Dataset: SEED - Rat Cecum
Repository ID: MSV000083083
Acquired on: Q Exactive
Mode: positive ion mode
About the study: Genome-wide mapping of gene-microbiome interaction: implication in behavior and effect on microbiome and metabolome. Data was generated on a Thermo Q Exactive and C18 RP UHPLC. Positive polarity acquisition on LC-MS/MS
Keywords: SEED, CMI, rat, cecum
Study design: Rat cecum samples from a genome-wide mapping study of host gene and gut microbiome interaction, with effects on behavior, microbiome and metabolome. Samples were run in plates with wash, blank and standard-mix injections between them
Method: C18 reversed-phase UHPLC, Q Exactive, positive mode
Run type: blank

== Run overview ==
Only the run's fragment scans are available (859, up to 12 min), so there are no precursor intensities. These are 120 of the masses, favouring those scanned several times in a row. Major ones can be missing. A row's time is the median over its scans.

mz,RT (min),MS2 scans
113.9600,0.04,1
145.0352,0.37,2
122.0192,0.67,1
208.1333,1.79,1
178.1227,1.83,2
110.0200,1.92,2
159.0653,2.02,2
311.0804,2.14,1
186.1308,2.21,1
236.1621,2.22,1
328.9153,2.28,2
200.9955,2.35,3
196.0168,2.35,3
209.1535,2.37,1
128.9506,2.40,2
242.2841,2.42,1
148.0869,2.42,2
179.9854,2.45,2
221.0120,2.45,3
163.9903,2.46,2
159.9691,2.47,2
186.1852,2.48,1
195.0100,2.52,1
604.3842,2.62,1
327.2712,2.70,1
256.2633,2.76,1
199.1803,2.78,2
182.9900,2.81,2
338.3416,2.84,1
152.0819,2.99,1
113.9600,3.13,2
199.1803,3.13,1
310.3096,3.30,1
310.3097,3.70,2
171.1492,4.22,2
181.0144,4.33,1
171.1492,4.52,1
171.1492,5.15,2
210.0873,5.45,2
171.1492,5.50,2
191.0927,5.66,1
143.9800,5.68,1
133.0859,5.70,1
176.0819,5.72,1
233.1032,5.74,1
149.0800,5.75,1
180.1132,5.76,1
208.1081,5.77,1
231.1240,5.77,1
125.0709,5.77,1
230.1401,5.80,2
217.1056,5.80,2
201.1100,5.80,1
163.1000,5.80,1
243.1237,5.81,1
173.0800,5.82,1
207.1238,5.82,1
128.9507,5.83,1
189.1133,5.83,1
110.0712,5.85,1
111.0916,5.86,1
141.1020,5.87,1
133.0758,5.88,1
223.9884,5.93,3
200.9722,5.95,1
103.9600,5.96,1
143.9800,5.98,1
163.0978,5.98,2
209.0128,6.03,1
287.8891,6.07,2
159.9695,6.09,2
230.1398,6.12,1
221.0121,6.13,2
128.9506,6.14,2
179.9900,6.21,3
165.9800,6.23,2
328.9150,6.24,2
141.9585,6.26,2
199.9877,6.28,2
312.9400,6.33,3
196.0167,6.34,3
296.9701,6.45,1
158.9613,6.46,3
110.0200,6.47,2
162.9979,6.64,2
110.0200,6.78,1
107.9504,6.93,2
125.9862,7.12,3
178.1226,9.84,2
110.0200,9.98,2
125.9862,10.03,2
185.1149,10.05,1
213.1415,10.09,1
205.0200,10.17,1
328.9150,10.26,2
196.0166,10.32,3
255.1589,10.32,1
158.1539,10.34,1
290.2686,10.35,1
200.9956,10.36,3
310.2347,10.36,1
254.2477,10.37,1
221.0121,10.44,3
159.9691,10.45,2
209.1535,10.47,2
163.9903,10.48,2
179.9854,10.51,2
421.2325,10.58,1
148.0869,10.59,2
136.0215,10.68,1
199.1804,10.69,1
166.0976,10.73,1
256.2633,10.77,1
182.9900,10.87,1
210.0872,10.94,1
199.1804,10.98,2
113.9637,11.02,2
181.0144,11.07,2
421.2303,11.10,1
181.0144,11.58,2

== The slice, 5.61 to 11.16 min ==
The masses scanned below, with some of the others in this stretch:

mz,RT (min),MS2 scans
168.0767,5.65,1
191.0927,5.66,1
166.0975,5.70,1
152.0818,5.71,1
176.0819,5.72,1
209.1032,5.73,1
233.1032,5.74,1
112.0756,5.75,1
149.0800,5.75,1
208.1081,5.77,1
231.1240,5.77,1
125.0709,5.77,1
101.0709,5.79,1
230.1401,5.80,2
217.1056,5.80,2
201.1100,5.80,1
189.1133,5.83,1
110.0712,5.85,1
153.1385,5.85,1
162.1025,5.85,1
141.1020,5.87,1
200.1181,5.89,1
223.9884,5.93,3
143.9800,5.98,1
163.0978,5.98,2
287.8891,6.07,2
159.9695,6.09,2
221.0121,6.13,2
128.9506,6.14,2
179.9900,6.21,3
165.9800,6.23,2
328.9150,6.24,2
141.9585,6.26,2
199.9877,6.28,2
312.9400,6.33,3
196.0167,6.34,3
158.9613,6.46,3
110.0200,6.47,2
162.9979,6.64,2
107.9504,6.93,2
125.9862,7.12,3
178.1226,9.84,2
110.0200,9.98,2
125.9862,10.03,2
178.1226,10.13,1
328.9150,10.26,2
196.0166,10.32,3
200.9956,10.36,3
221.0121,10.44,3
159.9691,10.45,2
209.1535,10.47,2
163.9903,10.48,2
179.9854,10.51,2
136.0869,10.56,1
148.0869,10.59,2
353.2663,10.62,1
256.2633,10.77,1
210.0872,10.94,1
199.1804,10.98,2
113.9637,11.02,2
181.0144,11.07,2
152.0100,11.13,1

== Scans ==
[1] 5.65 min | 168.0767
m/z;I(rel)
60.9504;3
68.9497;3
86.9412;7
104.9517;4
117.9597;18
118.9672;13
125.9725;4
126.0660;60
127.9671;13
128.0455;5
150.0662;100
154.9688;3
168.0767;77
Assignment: C7H10N3O2+; most likely C7H9N3O2 as [M+H]+. No structure assigned. (p = 0.94).
Peaks: 126.0660 C5H8N3O+ (C2H2O lost); 128.0455 C4H6N3O2+ (C3H4 lost); 150.0662 C7H8N3O+ (H2O lost); 168.0767 C7H10N3O2+ precursor
Candidates for C7H9N3O2 [M+H]+, with the chance of each: N-(6-methoxypyrimidin-4-yl)acetamide, COc1cc(NC(C)=O)ncn1 0.16; not listed 0.84

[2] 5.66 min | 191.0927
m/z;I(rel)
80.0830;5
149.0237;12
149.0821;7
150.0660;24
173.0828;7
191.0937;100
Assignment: Ion formula C9H11N4O+; adduct and structure open. (p = 0.99).
Peaks: 149.0821 C7H9N4+ (C2H2O lost); 150.0660 C7H8N3O+ (C2H3N lost); 173.0828 C9H9N4+ (H2O lost); 191.0937 C9H11N4O+ precursor

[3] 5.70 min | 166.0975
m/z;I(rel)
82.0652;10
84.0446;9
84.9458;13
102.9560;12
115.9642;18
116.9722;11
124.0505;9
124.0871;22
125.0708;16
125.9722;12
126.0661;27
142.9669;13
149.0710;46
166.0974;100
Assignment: Ion formula C8H12N3O+; adduct and structure open. (p = 0.93).
Peaks: 82.0652 C5H8N+ (C3H4N2O lost); 84.0446 C4H6NO+ (C4H6N2 lost); 124.0505 C5H6N3O+ (C3H6 lost); 124.0871 C6H10N3+ (C2H2O lost); 125.0708 C6H9N2O+ (C2H3N lost); 126.0661 C5H8N3O+ (C3H4 lost); 149.0710 C8H9N2O+ (NH3 lost); 166.0974 C8H12N3O+ precursor

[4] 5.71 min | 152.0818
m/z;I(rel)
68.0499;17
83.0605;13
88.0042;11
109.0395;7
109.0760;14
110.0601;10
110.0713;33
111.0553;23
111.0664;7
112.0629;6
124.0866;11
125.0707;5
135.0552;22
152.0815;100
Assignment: Ion formula C7H10N3O+; adduct and structure open. (p = 1.00).
Peaks: 68.0499 C4H6N+ (C3H4N2O lost); 83.0605 C4H7N2+ (C3H3NO lost); 109.0395 C5H5N2O+ (C2H5N lost); 109.0760 C6H9N2+ (HNCO lost); 110.0601 C6H8NO+ (CH2N2 lost); 110.0713 C5H8N3+ (C2H2O lost); 111.0553 C5H7N2O+ (C2H3N lost); 124.0866 C6H10N3+ (CO lost); 125.0707 C6H9N2O+ (HCN lost); 135.0552 C7H7N2O+ (NH3 lost); 152.0815 C7H10N3O+ precursor

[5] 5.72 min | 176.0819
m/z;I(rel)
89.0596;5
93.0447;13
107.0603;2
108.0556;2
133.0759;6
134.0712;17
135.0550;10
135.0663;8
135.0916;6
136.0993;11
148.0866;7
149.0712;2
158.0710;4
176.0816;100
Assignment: Ion formula C9H10N3O+; adduct and structure open. (p = 0.99).
Peaks: 93.0447 C5H5N2+ (C4H5NO lost); 107.0603 C6H7N2+ (C3H3NO lost); 108.0556 C5H6N3+ (C4H4O lost); 133.0759 C8H9N2+ (HNCO lost); 134.0712 C7H8N3+ (C2H2O lost); 135.0550 C7H7N2O+ (C2H3N lost); 148.0866 C8H10N3+ (CO lost); 149.0712 C8H9N2O+ (HCN lost); 158.0710 C9H8N3+ (H2O lost); 176.0816 C9H10N3O+ precursor

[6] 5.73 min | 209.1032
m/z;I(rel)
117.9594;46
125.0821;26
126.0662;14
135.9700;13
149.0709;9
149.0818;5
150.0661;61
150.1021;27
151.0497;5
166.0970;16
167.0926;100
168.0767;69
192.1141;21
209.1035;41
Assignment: Ion formula C9H13N4O2+; adduct and structure open. (p = 0.99).
Peaks: 125.0821 C5H9N4+ (C4H4O2 lost); 126.0662 C5H8N3O+ (C4H5NO lost); 149.0709 C8H9N2O+ (CH4N2O lost); 149.0818 C7H9N4+ (C2H4O2 lost); 150.0661 C7H8N3O+ (C2H5NO lost); 150.1021 C8H12N3+ (CHNO2 lost); 151.0497 C7H7N2O2+ (C2H6N2 lost); 166.0970 C8H12N3O+ (HNCO lost); 167.0926 C7H11N4O+ (C2H2O lost); 168.0767 C7H10N3O2+ (C2H3N lost); 209.1035 C9H13N4O2+ precursor

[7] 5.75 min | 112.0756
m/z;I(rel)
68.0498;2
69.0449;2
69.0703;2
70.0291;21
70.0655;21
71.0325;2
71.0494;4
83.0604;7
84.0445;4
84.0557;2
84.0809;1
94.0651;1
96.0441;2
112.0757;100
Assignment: C6H10NO+; most likely C6H9NO as [M+H]+. No structure assigned. (p = 0.96).
Peaks: 68.0498 C4H6N+ (C2H4O lost); 69.0703 C5H9+ (HNCO lost); 70.0291 C3H4NO+ (C3H6 lost); 70.0655 C4H8N+ (C2H2O lost); 71.0494 C4H7O+ (C2H3N lost); 84.0445 C4H6NO+ (C2H4 lost); 84.0809 C5H10N+ (CO lost); 94.0651 C6H8N+ (H2O lost); 96.0441 C5H6NO+ (CH4 lost); 112.0757 C6H10NO+ precursor
Candidates for C6H9NO [M+H]+, with the chance of each: N-Vinyl-2-pyrrolidone, C=CN1CCCC1=O 0.08; 2-methyl-3,5-dihydro-2H-pyridin-4-one, CC1CC(=O)CC=N1 0.05; Cc1nc(C)c(C)o1 0.04; 4-[(E)-prop-1-enyl]azetidin-2-one, CC=CC1CC(=O)N1 0.03; not listed 0.80

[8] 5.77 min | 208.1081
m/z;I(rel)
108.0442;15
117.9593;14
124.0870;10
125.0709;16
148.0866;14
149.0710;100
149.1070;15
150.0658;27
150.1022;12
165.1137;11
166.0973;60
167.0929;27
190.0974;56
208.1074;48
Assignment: C10H14N3O2+; most likely C10H13N3O2 as [M+H]+. No structure assigned. (p = 0.82).
Peaks: 108.0442 C6H6NO+ (C4H8N2O lost); 124.0870 C6H10N3+ (C4H4O2 lost); 125.0709 C6H9N2O+ (C4H5NO lost); 148.0866 C8H10N3+ (C2H4O2 lost); 149.0710 C8H9N2O+ (C2H5NO lost); 149.1070 C9H13N2+ (CHNO2 lost); 150.0658 C7H8N3O+ (C3H6O lost); 150.1022 C8H12N3+ (C2H2O2 lost); 166.0973 C8H12N3O+ (C2H2O lost); 190.0974 C10H12N3O+ (H2O lost); 208.1074 C10H14N3O2+ precursor

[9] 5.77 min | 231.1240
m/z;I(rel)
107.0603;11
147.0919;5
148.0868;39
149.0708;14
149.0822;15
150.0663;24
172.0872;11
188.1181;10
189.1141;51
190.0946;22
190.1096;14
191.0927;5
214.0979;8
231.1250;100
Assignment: Ion formula C12H15N4O+; adduct and structure open. (p = 0.99).
Peaks: 107.0603 C6H7N2+ (C6H8N2O lost); 147.0919 C9H11N2+ (C3H4N2O lost); 148.0868 C8H10N3+ (C4H5NO lost); 149.0708 C8H9N2O+ (C4H6N2 lost); 149.0822 C7H9N4+ (C5H6O lost); 150.0663 C7H8N3O+ (C5H7N lost); 172.0872 C10H10N3+ (C2H5NO lost); 188.1181 C11H14N3+ (HNCO lost); 189.1141 C10H13N4+ (C2H2O lost); 190.1096 C11H14N2O+•; 191.0927 C9H11N4O+ (C3H4 lost); 214.0979 C12H12N3O+ (NH3 lost); 231.1250 C12H15N4O+ precursor

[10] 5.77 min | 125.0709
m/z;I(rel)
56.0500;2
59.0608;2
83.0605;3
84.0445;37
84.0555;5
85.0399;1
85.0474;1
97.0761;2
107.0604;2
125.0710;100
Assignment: Ion formula C6H9N2O+; adduct and structure open. (p = 1.00). Likely class: Diazines.
Peaks: 56.0500 C3H6N+ (C3H3NO lost); 59.0608 C2H7N2+ (C4H2O lost); 83.0605 C4H7N2+ (C2H2O lost); 84.0445 C4H6NO+ (C2H3N lost); 97.0761 C5H9N2+ (CO lost); 107.0604 C6H7N2+ (H2O lost); 125.0710 C6H9N2O+ precursor

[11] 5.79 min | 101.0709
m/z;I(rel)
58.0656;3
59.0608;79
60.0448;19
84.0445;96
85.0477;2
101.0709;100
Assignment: C4H9N2O+; most likely C4H8N2O as [M+H]+. No structure assigned. (p = 0.91).
Peaks: 59.0608 C2H7N2+ (C2H2O lost); 60.0448 C2H6NO+ (C2H3N lost); 84.0445 C4H6NO+ (NH3 lost); 101.0709 C4H9N2O+ precursor

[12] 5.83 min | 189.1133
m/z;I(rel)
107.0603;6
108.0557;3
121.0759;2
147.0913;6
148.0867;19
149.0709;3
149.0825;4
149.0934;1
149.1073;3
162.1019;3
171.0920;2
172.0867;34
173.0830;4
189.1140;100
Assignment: Ion formula C10H13N4+; adduct and structure open. (p = 1.00).
Peaks: 107.0603 C6H7N2+ (C4H6N2 lost); 108.0557 C5H6N3+ (C5H7N lost); 121.0759 C7H9N2+ (C3H4N2 lost); 147.0913 C9H11N2+ (CH2N2 lost); 148.0867 C8H10N3+ (C2H3N lost); 149.0825 C7H9N4+ (C3H4 lost); 149.1073 C9H13N2+ (CN2 lost); 162.1019 C9H12N3+ (HCN lost); 172.0867 C10H10N3+ (NH3 lost); 173.0830 C9H9N4+ (CH4 lost); 189.1140 C10H13N4+ precursor

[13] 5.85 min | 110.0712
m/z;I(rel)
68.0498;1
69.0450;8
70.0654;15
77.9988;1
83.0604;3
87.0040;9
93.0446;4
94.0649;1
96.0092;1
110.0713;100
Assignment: Ion formula C5H8N3+; adduct and structure open. (p = 1.00).
Peaks: 68.0498 C4H6N+ (CH2N2 lost); 69.0450 C3H5N2+ (C2H3N lost); 70.0654 C4H8N+ (CN2 lost); 83.0604 C4H7N2+ (HCN lost); 93.0446 C5H5N2+ (NH3 lost); 110.0713 C5H8N3+ precursor

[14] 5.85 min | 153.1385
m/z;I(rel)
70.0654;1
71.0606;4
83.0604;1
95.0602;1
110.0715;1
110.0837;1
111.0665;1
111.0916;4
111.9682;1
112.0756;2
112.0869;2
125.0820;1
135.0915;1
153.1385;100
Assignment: Ion formula C9H17N2+; adduct and structure open. (p = 0.98).
Peaks: 70.0654 C4H8N+ (C5H9N lost); 71.0606 C3H7N2+ (C6H10 lost); 83.0604 C4H7N2+ (C5H10 lost); 95.0602 C5H7N2+ (C4H10 lost); 111.0916 C6H11N2+ (C3H6 lost); 153.1385 C9H17N2+ precursor

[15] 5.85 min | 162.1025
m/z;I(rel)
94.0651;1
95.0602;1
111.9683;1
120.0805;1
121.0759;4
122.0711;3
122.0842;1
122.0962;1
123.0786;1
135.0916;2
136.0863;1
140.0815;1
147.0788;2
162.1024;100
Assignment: Ion formula C9H12N3+; adduct and structure open. (p = 1.00).
Peaks: 94.0651 C6H8N+ (C3H4N2 lost); 95.0602 C5H7N2+ (C4H5N lost); 120.0805 C8H10N+ (CH2N2 lost); 121.0759 C7H9N2+ (C2H3N lost); 122.0711 C6H8N3+ (C3H4 lost); 122.0842 C7H10N2+•; 122.0962 C8H12N+ (CN2 lost); 123.0786 C6H9N3+•; 135.0916 C8H11N2+ (HCN lost); 136.0863 C7H10N3+ (C2H2 lost); 147.0788 C8H9N3+•; 162.1024 C9H12N3+ precursor

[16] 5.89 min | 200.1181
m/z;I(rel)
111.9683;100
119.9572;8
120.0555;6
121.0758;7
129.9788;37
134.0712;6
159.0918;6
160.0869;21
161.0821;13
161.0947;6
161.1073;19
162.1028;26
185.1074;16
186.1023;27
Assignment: Best ion formula, uncertain: C12H14N3+. Much of the strong signal is not assigned to this ion.

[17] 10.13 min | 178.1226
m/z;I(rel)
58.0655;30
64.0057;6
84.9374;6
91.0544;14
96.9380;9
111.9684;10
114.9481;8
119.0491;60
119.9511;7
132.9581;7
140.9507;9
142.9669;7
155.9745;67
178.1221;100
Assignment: Ion formula C11H16NO+; adduct and structure open.

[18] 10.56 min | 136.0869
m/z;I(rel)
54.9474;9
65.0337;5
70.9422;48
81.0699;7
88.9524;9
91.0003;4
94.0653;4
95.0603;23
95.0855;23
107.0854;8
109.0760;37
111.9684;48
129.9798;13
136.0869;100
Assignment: Best ion formula, uncertain: C7H10N3+. This spectrum alone may not be enough to confirm it.

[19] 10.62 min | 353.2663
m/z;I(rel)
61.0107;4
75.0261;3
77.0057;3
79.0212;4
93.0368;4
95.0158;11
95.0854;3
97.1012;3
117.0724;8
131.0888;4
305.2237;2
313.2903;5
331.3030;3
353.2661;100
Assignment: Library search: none. Formula: undetermined.

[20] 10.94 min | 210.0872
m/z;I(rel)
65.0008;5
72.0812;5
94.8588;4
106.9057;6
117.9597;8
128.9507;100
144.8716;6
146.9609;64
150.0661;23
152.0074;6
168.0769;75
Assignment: C9H12N3O3+; most likely C9H11N3O3 as [M+H]+. No structure assigned. Much of the strong signal is not assigned to this ion.

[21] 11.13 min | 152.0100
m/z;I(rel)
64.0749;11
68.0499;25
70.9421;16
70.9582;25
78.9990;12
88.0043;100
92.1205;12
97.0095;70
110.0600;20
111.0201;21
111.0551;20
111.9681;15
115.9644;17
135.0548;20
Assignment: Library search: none. Formula: undetermined.

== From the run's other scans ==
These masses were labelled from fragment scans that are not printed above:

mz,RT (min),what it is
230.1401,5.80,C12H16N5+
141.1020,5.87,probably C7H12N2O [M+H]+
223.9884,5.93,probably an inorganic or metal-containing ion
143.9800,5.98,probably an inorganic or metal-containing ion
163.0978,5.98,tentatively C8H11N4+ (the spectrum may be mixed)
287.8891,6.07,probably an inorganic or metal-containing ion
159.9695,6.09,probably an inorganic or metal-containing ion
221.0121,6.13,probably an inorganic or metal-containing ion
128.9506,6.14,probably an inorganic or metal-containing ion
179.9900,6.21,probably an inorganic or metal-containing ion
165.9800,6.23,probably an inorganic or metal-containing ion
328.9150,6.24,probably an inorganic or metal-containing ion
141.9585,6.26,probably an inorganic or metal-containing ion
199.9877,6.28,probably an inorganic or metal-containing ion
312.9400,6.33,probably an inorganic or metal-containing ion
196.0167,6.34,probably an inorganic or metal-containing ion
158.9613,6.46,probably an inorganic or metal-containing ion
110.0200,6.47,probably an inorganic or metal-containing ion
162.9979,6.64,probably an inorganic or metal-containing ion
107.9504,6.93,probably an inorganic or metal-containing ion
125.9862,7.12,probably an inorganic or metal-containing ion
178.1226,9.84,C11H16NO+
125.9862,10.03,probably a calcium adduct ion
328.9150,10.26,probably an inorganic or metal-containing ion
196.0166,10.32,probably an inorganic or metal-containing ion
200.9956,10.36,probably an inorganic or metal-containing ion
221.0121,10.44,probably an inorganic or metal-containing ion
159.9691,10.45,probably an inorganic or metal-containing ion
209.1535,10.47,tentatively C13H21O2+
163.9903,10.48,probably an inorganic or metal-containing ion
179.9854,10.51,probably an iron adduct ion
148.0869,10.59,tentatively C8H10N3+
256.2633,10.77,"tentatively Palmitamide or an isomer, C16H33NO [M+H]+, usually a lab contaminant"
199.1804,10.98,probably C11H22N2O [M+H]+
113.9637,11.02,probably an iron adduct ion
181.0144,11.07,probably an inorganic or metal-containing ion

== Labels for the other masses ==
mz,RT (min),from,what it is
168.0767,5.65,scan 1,probably C7H9N3O2 [M+H]+
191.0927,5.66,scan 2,C9H11N4O+
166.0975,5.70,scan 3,C8H12N3O+
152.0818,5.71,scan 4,C7H10N3O+
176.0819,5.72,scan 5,C9H10N3O+
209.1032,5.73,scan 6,C9H13N4O2+
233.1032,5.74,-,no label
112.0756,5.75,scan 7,probably C6H9NO [M+H]+
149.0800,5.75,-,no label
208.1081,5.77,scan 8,probably C10H13N3O2 [M+H]+
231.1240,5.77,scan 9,C12H15N4O+
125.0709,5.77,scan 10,C6H9N2O+
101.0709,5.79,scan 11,probably C4H8N2O [M+H]+
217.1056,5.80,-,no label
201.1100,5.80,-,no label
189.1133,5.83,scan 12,C10H13N4+
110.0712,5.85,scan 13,C5H8N3+
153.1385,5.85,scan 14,C9H17N2+
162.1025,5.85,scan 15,C9H12N3+
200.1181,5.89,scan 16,tentatively C12H14N3+ (the spectrum may be mixed)
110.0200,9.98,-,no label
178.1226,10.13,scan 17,probably C11H16NO+
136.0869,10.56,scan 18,tentatively C7H10N3+
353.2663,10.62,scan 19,no label
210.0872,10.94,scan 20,probably C9H11N3O3 [M+H]+ (the spectrum may be mixed)
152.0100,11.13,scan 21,no label